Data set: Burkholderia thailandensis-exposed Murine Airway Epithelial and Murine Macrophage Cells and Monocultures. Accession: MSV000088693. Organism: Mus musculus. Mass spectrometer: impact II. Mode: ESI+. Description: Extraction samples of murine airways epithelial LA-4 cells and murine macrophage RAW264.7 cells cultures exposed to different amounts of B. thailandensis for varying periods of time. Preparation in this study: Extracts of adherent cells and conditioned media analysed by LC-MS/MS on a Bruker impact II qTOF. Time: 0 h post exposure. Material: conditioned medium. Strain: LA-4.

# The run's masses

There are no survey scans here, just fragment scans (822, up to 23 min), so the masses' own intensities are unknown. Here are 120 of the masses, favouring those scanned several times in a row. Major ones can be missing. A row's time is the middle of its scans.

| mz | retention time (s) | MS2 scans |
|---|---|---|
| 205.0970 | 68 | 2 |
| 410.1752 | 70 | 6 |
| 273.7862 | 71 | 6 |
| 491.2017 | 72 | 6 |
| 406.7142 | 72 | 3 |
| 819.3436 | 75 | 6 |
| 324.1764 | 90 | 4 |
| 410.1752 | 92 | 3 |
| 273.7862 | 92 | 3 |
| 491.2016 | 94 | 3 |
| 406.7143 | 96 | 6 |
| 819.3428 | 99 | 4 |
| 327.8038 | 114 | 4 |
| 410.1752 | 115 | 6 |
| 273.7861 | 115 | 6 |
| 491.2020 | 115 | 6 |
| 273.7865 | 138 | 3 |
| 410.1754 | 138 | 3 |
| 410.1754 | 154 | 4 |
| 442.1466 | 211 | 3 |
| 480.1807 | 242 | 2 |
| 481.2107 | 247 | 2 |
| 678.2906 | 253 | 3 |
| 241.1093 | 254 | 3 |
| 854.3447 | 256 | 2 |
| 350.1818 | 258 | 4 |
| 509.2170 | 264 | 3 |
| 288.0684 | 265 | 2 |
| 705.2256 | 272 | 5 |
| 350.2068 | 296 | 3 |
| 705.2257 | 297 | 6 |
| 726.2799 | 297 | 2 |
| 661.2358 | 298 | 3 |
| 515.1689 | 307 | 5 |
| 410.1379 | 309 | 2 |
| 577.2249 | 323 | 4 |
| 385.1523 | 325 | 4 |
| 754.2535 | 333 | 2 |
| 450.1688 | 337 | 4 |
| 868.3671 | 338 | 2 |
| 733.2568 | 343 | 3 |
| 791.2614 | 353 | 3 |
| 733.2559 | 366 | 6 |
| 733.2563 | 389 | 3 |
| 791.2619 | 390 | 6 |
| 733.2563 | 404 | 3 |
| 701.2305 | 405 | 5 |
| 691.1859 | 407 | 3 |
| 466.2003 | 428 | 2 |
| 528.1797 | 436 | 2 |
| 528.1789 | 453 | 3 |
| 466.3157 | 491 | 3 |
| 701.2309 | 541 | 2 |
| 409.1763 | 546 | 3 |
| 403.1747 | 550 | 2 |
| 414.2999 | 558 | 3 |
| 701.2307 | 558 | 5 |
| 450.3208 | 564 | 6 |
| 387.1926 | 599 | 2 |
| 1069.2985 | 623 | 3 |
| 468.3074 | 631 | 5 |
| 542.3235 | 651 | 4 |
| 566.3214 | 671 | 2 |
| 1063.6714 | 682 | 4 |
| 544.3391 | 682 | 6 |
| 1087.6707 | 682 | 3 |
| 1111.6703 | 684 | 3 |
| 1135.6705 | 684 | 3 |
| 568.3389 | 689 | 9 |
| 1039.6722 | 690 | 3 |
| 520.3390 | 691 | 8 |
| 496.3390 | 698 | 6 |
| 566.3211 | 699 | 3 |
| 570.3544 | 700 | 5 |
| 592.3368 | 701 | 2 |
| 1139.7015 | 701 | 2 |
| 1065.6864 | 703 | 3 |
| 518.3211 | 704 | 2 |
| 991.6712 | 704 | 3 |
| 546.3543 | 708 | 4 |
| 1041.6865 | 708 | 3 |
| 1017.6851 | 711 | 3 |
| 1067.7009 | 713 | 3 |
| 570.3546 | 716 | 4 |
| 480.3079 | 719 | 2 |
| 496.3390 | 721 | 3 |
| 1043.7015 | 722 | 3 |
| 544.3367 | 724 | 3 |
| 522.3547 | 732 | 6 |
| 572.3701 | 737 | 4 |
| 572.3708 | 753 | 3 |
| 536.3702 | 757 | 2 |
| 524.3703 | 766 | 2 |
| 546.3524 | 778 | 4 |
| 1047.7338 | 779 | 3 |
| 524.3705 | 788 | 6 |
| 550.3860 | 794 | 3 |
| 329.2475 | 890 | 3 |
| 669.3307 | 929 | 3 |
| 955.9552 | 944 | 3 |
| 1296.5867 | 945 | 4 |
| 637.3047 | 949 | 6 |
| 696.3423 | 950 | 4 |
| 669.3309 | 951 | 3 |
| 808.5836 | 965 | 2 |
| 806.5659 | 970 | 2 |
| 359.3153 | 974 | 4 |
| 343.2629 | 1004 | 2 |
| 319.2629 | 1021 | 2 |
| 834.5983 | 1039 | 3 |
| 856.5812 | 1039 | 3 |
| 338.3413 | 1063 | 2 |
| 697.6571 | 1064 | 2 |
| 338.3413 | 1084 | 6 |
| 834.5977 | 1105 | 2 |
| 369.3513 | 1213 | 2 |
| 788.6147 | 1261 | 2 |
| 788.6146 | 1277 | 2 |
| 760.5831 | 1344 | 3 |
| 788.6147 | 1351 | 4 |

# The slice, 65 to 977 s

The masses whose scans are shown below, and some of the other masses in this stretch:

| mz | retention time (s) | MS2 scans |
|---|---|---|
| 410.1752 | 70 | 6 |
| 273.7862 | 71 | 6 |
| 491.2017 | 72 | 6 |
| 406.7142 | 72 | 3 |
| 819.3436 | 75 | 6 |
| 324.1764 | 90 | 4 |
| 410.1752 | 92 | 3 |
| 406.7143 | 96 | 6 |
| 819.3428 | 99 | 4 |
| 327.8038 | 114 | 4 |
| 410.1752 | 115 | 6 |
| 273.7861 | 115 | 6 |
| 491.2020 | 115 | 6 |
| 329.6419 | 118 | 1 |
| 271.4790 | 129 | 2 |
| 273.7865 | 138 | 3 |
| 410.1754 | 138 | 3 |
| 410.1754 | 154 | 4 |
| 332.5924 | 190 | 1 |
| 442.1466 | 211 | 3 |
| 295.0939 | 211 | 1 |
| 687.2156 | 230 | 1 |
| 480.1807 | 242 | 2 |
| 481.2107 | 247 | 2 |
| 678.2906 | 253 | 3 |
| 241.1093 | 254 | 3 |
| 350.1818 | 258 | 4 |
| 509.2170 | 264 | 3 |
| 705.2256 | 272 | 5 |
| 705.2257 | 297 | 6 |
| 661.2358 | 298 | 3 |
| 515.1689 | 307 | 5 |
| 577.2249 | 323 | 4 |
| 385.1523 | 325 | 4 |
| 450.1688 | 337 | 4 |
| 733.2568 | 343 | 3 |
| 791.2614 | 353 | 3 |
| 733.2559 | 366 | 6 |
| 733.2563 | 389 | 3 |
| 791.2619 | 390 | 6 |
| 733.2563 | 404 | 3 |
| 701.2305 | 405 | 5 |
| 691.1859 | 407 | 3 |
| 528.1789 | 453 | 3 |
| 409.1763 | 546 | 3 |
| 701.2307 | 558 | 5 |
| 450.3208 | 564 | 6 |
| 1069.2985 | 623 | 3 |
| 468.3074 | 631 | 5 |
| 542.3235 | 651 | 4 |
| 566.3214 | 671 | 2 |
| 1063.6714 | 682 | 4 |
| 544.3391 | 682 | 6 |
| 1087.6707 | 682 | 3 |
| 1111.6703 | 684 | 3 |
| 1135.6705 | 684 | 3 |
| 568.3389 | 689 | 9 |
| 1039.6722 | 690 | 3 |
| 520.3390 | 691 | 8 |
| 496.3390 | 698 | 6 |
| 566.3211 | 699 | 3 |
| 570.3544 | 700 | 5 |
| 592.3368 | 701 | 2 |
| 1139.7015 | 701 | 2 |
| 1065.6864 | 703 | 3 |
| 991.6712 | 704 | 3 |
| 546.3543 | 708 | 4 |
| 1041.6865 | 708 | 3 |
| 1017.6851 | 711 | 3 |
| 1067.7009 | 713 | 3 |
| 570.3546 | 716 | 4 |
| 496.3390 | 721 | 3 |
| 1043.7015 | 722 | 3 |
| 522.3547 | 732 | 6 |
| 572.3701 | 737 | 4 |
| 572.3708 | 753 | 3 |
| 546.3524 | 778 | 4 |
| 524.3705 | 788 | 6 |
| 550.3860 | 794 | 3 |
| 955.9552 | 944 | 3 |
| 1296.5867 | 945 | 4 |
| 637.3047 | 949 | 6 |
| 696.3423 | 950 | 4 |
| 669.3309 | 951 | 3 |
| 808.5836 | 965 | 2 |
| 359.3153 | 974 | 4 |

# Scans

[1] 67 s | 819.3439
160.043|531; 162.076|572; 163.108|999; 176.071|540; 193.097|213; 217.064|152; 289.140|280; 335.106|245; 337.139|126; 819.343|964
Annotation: Fragments with one fitting formula: 163.108 C6H15N2O3+, 162.076 C6H12NO4+.

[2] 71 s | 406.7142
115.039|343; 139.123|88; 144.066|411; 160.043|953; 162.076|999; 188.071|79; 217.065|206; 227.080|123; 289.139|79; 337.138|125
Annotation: Fragments with one fitting formula: 162.076 C6H12NO4+, 144.066 C6H10NO3+, 139.123 C8H15N2+, 115.039 C5H7O3+.

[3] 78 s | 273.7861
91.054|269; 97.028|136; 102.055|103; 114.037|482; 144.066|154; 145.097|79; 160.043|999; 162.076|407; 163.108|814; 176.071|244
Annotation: Not annotated.

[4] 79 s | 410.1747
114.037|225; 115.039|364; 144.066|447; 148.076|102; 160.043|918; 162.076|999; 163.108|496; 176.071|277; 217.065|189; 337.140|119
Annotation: Probably not a sample metabolite as such: magnesium adduct ion, MgC17H31O8Na+.

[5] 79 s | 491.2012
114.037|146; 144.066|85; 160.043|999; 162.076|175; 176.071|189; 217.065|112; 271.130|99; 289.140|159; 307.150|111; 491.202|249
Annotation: Fragments with one fitting formula: 162.076 C6H12NO4+, 144.066 C6H10NO3+.

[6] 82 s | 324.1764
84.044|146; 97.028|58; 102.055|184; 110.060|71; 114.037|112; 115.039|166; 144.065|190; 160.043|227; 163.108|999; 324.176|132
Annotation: C12H26N3O7+; most likely C12H25N3O7 as [M+H]+. No structure assigned. Likely class: Organooxygen compounds.
Ranked candidates for C12H25N3O7 [M+H]+: 4-O-(6-Amino-6-deoxy-glucopyranosyl)-2-deoxy-streptamine, NCC1OC(OC2C(N)CC(N)C(O)C2O)C(O)C(O)C1O: 0.27 | Paromamine, NC1CC(N)C(OC2OC(CO)C(O)C(O)C2N)C(O)C1O: 0.21 | Tobramycin, fragment AB or degraded, NC1CC(N)C(OC2OC(CO)C(O)C(N)C2O)C(O)C1O: 0.10 | something else: 0.42
Peak formulas, by exact mass: 84.044 C4H6NO+ | 97.028 C5H5O2+ | 102.055 C4H8NO2+ | 110.060 C6H8NO+ | 115.039 C5H7O3+ | 144.065 C6H10NO3+ | 163.108 C6H15N2O3+ | 324.176 C12H26N3O7+ (precursor)

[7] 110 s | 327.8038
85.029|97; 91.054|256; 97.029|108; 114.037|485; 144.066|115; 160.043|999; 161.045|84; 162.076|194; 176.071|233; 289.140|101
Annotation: Fragments with one fitting formula: 97.029 C5H5O2+, 91.054 C7H7+, 85.029 C4H5O2+.

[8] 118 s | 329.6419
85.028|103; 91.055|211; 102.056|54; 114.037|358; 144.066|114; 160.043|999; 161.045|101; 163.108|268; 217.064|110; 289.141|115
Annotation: Fragments with one fitting formula: 91.055 C7H7+, 85.028 C4H5O2+.

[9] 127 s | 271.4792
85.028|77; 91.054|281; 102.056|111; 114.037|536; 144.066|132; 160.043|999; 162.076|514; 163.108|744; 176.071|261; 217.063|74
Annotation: Unassigned.

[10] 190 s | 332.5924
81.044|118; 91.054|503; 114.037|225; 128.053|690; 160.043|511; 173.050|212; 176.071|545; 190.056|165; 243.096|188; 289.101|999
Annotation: Fragments with one fitting formula: 91.054 C7H7+, 81.044 C4H5N2+.

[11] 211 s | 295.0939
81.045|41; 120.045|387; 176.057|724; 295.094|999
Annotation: Ion formula C14H11N6O2+; adduct and structure open. Likely class: Pteridines and derivatives.
Peak formulas, by exact mass: 81.045 C4H5N2+ | 120.045 C7H6NO+ | 176.057 C7H6N5O+ | 295.094 C14H11N6O2+ (precursor)

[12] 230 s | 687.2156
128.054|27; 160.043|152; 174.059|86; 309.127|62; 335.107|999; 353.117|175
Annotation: [M+H]+ of C32H38N4O9S2; a weak lead is CC1(C)SC(C(NC(=O)Cc2ccccc2)C(=O)N2C(C(NC(=O)Cc3ccccc3)C(=O)O)SC(C)(C)C2C(=O)O)NC1C(=O)O or something close to it. This scan alone may not settle the call.
Peak formulas, by exact mass: 160.043 C6H10NO2S+ | 174.059 C7H12NO2S+

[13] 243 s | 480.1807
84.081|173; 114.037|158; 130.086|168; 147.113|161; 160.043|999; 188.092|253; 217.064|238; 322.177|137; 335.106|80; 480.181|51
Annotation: Fragments with one fitting formula: 147.113 C6H15N2O2+, 130.086 C6H12NO2+, 84.081 C5H10N+.

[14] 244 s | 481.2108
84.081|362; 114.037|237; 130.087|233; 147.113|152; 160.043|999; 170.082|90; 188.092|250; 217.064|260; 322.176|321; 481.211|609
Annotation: Tentatively penicilloyl polylysine, CC1(C)SC(C(NC(=O)Cc2ccccc2)C(=O)NCCCCC(N)C(=O)O)NC1C(=O)O (C22H32N4O6S, [M+H]+). Likely class: Carboxylic acids and derivatives.
Ranked candidates for C22H32N4O6S [M+H]+: penicilloyl polylysine, CC1(C)SC(C(NC(=O)Cc2ccccc2)C(=O)NCCCCC(N)C(=O)O)NC1C(=O)O: 0.59 | something else: 0.41
Peak formulas, by exact mass: 84.081 C5H10N+ | 114.037 C5H8NS+ | 130.087 C6H12NO2+ | 147.113 C6H15N2O2+ | 160.043 C6H10NO2S+ | 170.082 C8H12NO3+ | 188.092 C8H14NO4+ | 322.176 C16H24N3O4+ | 481.211 C22H33N4O6S+ (precursor)

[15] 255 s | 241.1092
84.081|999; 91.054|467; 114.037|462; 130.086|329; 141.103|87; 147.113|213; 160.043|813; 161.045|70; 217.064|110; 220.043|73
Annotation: Fragments with one fitting formula: 141.103 C7H13N2O+, 91.054 C7H7+, 84.081 C5H10N+.

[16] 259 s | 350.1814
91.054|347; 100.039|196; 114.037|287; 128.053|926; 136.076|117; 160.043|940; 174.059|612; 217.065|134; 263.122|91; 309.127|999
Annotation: Fragments with one fitting formula: 136.076 C8H10NO+, 100.039 C4H6NO2+, 91.054 C7H7+.

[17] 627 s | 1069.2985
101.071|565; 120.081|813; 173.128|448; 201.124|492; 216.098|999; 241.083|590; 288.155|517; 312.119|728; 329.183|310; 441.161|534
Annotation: Fragments with one fitting formula: 173.128 C8H17N2O2+, 120.081 C8H10N+, 101.071 C4H9N2O+.

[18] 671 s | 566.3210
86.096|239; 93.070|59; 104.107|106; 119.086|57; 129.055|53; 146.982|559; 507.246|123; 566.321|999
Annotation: C28H50NNaO7P+; most likely C28H50NO7P as [M+Na]+. No structure assigned. Likely class: Glycerophospholipids.
Peak formulas, by exact mass: 86.096 C5H12N+ | 93.070 C7H9+ | 104.107 C5H14NO+ | 119.086 C9H11+ | 129.055 C6H9O3+ | 146.982 C2H5NaO4P+ | 566.321 C28H50NNaO7P+ (precursor)

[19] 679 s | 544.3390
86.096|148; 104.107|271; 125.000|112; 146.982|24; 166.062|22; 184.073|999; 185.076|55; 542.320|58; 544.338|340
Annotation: Tentatively the lipid LPC 20:4 (C28H50NO7P, [M+H]+).
Peak formulas, by exact mass: 86.096 C5H12N+ | 104.107 C5H14NO+ | 125.000 C2H6O4P+ | 184.073 C5H15NO4P+ | 544.338 C28H51NO7P+ (precursor)

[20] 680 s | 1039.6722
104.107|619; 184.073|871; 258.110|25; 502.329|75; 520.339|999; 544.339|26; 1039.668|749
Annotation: Best ion formula, uncertain: C52H101N2O14P2+. Likely class: Glycerophospholipids.
Peak formulas, by exact mass: 104.107 C5H14NO+ | 184.073 C5H15NO4P+ | 502.329 C26H49NO6P+ | 1039.668 C52H101N2O14P2+ (precursor)

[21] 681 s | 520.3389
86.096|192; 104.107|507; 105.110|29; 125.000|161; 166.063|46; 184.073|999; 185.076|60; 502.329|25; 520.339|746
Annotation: Fragments are those of a lysophosphatidylcholine. Mass fits LPC 18:2, C26H50NO7P, as [M+H]+. Double-bond position and branching are not determined.
Peak formulas, by exact mass: 86.096 C5H12N+ | 104.107 C5H14NO+ | 125.000 C2H6O4P+ | 166.063 C5H13NO3P+ | 184.073 C5H15NO4P+ | 520.339 C26H51NO7P+ (precursor)

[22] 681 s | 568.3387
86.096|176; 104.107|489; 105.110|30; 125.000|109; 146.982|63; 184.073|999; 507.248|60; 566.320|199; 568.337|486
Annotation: Tentatively the lipid LPC 22:6 (C30H50NO7P, [M+H]+).
Peak formulas, by exact mass: 86.096 C5H12N+ | 104.107 C5H14NO+ | 125.000 C2H6O4P+ | 184.073 C5H15NO4P+ | 568.337 C30H51NO7P+ (precursor)

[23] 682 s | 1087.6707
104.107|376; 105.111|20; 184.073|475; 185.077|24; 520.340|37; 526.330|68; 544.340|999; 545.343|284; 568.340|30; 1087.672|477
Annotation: Appears at about the same time as scan 19, and the two masses fit one molecule, C28H50NO7P, as [M+H]+ there and [2M+H]+ here. So this ion is probably C56H101N2O14P2+.

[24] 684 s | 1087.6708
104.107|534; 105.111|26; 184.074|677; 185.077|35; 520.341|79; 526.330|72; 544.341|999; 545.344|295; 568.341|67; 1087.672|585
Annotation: Appears at about the same time as scan 19, and the two masses fit one molecule, C28H50NO7P, as [M+H]+ there and [2M+H]+ here. That would make the ion C56H101N2O14P2+.

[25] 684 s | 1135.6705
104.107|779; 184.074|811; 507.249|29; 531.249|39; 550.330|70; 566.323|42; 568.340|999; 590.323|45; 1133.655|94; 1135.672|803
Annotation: Ion formula C60H101N2O14P2+; adduct and structure open.
Peak formulas, by exact mass: 104.107 C5H14NO+ | 184.074 C5H15NO4P+ | 1135.672 C60H101N2O14P2+ (precursor)

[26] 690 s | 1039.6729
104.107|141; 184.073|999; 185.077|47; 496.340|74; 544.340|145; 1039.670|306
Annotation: Elutes with scan 21, and the two masses fit one molecule, C26H50NO7P, as [M+H]+ there and [2M+H]+ here. Tentatively the lipid LPC 18:2 (C26H50NO7P, [2M+H]+). Another ion of the same compound would help confirm this.
Peak formulas, by exact mass: 104.107 C5H14NO+ | 184.073 C5H15NO4P+ | 496.340 C24H51NO7P+ | 1039.670 C52H101N2O14P2+ (precursor)

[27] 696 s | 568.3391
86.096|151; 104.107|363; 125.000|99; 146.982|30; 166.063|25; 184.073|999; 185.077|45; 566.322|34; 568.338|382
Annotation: Tentatively the lipid LPC 22:6 (C30H50NO7P, [M+H]+).
Peak formulas, by exact mass: 86.096 C5H12N+ | 104.107 C5H14NO+ | 125.000 C2H6O4P+ | 184.073 C5H15NO4P+ | 568.338 C30H51NO7P+ (precursor)

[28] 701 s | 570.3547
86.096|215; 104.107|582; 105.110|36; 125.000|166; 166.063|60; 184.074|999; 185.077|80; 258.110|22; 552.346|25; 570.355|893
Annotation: Fragments are those of a lysophosphatidylcholine. Mass fits LPC 22:5, C30H52NO7P, as [M+H]+.
Peak formulas, by exact mass: 86.096 C5H12N+ | 104.107 C5H14NO+ | 125.000 C2H6O4P+ | 166.063 C5H13NO3P+ | 184.074 C5H15NO4P+ | 570.355 C30H53NO7P+ (precursor)

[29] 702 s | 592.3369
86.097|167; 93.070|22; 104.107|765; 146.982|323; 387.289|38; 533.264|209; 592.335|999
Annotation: Elutes with scan 28, and together they fit one molecule, C30H52NO7P, as [M+H]+ there and [M+Na]+ here. Probably LPC 22:5, C30H52NO7P, as [M+Na]+.
Peak formulas, by exact mass: 86.097 C5H12N+ | 104.107 C5H14NO+ | 146.982 C2H5NaO4P+ | 387.289 C25H39O3+ | 533.264 C27H43NaO7P+ (C3H9N lost) | 592.335 C30H52NNaO7P+ (precursor)

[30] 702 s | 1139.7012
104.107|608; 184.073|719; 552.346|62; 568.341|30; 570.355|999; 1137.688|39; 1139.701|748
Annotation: Comes out with scan 28, and together they fit one molecule, C30H52NO7P, as [M+H]+ there and [2M+H]+ here. So this ion is probably C60H105N2O14P2+.
Peak formulas, by exact mass: 104.107 C5H14NO+ | 184.073 C5H15NO4P+ | 1139.701 C60H105N2O14P2+ (precursor)

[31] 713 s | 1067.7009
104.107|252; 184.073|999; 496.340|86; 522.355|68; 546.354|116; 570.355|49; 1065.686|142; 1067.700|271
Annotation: Tentatively the lipid LPC 19:2 (C27H52NO7P, [2M+H]+). Another ion of the same compound would help confirm this.
Peak formulas, by exact mass: 104.107 C5H14NO+ | 184.073 C5H15NO4P+ | 496.340 C24H51NO7P+ | 1067.700 C54H105N2O14P2+ (precursor)

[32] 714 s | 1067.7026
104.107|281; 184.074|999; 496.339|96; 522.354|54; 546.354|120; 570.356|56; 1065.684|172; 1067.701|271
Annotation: Tentatively the lipid LPC 19:2 (C27H52NO7P, [2M+H]+). Another ion of the same compound would help confirm this.
Peak formulas, by exact mass: 104.107 C5H14NO+ | 184.074 C5H15NO4P+ | 496.339 C24H51NO7P+ | 1067.701 C54H105N2O14P2+ (precursor)

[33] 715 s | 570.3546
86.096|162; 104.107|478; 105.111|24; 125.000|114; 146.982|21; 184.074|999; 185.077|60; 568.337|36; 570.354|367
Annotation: Ion formula C30H53NO7P+; adduct and structure open. Likely class: Glycerophospholipids.
Peak formulas, by exact mass: 86.096 C5H12N+ | 104.107 C5H14NO+ | 125.000 C2H6O4P+ | 184.074 C5H15NO4P+ | 570.354 C30H53NO7P+ (precursor)

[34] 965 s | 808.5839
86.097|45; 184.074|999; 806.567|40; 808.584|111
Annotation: C46H83NO8P+; most likely C46H82NO8P as [M+H]+. No structure assigned. Likely class: Glycerophospholipids.
Peak formulas, by exact mass: 86.097 C5H12N+ | 184.074 C5H15NO4P+ | 808.584 C46H83NO8P+ (precursor)

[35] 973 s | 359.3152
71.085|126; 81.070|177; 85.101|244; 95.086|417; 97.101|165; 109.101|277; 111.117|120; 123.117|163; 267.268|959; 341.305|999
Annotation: [M+H]+ of C21H42O4. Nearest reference: MG 18:0; the fit is partial. (monoacylglycerol).
Peak formulas, by exact mass: 71.085 C5H11+ | 81.070 C6H9+ | 85.101 C6H13+ | 95.086 C7H11+ | 97.101 C7H13+ | 109.101 C8H13+ | 111.117 C8H15+ | 123.117 C9H15+ | 267.268 C18H35O+ (C3H8O3 lost) | 341.305 C21H41O3+ (H2O lost)

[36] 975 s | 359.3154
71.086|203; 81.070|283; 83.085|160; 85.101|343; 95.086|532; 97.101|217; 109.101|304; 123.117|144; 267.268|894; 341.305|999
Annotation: [M+H]+ of C21H42O4. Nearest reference: MG 18:0; the fit is partial. (monoacylglycerol).
Peak formulas, by exact mass: 71.086 C5H11+ | 81.070 C6H9+ | 83.085 C6H11+ | 85.101 C6H13+ | 95.086 C7H11+ | 97.101 C7H13+ | 109.101 C8H13+ | 123.117 C9H15+ | 267.268 C18H35O+ (C3H8O3 lost) | 341.305 C21H41O3+ (H2O lost)

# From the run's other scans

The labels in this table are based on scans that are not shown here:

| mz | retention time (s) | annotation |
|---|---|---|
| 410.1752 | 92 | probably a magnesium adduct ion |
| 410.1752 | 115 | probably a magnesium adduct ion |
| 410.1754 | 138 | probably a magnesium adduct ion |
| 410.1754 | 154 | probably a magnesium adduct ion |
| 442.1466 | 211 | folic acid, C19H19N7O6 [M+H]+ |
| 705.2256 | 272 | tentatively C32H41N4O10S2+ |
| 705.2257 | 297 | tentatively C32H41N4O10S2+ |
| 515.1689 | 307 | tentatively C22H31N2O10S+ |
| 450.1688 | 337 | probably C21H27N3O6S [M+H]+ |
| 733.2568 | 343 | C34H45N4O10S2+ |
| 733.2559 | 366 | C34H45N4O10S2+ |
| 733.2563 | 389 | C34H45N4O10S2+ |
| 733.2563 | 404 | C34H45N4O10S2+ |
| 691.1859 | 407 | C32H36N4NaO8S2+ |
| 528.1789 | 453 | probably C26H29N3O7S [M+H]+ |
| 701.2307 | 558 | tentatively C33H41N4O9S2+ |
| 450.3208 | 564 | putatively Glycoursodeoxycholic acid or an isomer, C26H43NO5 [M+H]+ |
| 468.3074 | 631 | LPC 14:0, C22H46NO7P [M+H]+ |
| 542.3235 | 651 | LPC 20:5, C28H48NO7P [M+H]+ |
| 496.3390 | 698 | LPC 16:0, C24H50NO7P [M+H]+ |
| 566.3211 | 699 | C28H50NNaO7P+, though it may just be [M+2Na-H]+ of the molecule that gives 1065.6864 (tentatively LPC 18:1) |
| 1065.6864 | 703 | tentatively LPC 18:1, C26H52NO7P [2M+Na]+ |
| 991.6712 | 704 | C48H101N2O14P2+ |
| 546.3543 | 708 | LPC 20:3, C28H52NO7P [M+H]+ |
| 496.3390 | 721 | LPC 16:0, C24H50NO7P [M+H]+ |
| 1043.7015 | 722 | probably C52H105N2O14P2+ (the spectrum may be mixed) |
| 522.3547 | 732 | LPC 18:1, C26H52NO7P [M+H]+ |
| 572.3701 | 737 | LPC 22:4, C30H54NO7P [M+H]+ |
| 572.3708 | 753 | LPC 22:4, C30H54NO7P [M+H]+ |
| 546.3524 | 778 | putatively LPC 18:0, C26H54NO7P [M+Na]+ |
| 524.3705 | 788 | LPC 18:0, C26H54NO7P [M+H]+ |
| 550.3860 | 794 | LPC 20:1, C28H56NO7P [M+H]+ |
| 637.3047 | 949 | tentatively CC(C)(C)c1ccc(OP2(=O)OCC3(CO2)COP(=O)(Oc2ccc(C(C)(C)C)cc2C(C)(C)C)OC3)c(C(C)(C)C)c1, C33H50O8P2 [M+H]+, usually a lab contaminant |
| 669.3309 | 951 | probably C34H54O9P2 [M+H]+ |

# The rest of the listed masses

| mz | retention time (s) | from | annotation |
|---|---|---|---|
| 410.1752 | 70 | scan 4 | probably a magnesium adduct ion |
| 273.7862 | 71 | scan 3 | no label |
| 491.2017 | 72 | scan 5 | no label |
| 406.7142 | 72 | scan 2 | no label |
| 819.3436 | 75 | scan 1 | no label |
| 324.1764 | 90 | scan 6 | probably C12H25N3O7 [M+H]+ |
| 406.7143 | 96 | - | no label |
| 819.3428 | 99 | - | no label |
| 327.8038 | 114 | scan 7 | no label |
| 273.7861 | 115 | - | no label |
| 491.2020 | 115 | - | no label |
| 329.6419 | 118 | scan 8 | no label |
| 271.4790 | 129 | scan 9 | no label |
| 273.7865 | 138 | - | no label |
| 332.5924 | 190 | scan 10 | no label |
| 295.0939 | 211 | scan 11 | C14H11N6O2+ |
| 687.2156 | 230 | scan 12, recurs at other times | tentatively CC1(C)SC(C(NC(=O)Cc2ccccc2)C(=O)N2C(C(NC(=O)Cc3ccccc3)C(=O)O)SC(C)(C)C2C(=O)O)NC1C(=O)O or an isomer, C32H38N4O9S2 [M+H]+ (perhaps background, or a peak's tail) |
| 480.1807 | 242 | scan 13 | no label |
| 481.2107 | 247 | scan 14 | tentatively penicilloyl polylysine, C22H32N4O6S [M+H]+ |
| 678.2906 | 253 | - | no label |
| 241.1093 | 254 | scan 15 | no label |
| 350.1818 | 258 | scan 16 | no label |
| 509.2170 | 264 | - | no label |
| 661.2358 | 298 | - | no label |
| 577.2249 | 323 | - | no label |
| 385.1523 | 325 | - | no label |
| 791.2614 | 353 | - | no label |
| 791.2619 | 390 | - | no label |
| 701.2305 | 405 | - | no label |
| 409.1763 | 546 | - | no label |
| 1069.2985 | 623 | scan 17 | no label |
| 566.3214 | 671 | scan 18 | probably C28H50NO7P [M+Na]+ |
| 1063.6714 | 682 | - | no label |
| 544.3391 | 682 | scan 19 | tentatively LPC 20:4, C28H50NO7P [M+H]+ |
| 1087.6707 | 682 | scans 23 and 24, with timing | probably [2M+H]+ of the molecule that gives 544.3391 (tentatively LPC 20:4) |
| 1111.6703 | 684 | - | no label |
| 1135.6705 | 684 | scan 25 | C60H101N2O14P2+ |
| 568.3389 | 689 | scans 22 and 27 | tentatively LPC 22:6, C30H50NO7P [M+H]+ |
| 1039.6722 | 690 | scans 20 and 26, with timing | probably [2M+H]+ of the molecule that gives 520.3390 (LPC 18:2) |
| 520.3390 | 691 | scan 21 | LPC 18:2, C26H50NO7P [M+H]+ |
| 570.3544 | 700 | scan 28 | LPC 22:5, C30H52NO7P [M+H]+ |
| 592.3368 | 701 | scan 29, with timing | probably [M+Na]+ of the molecule that gives 570.3544 (LPC 22:5) |
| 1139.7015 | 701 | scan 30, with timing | probably [2M+H]+ of the molecule that gives 570.3544 (LPC 22:5) |
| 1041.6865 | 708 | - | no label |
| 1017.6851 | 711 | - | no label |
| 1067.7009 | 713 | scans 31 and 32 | tentatively LPC 19:2, C27H52NO7P [2M+H]+ |
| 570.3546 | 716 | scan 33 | C30H53NO7P+ |
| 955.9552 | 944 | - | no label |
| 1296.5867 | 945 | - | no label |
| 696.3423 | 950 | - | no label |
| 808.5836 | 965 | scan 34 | probably C46H82NO8P [M+H]+ |
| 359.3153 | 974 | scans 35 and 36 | tentatively MG 18:0 or an isomer, C21H42O4 [M+H]+ |

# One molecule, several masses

- At 682 s, 2 masses probably come from one molecule, tentatively LPC 20:4 (C28H50NO7P): 544.3391 [M+H]+ and 1087.6707 [2M+H]+.
- At 691 s, 2 masses probably come from one molecule, LPC 18:2 (C26H50NO7P): 520.3390 [M+H]+ and 1039.6722 [2M+H]+.
- At 700 s, 3 masses probably come from one molecule, LPC 22:5 (C30H52NO7P): 570.3544 [M+H]+, 592.3368 [M+Na]+ and 1139.7015 [2M+H]+.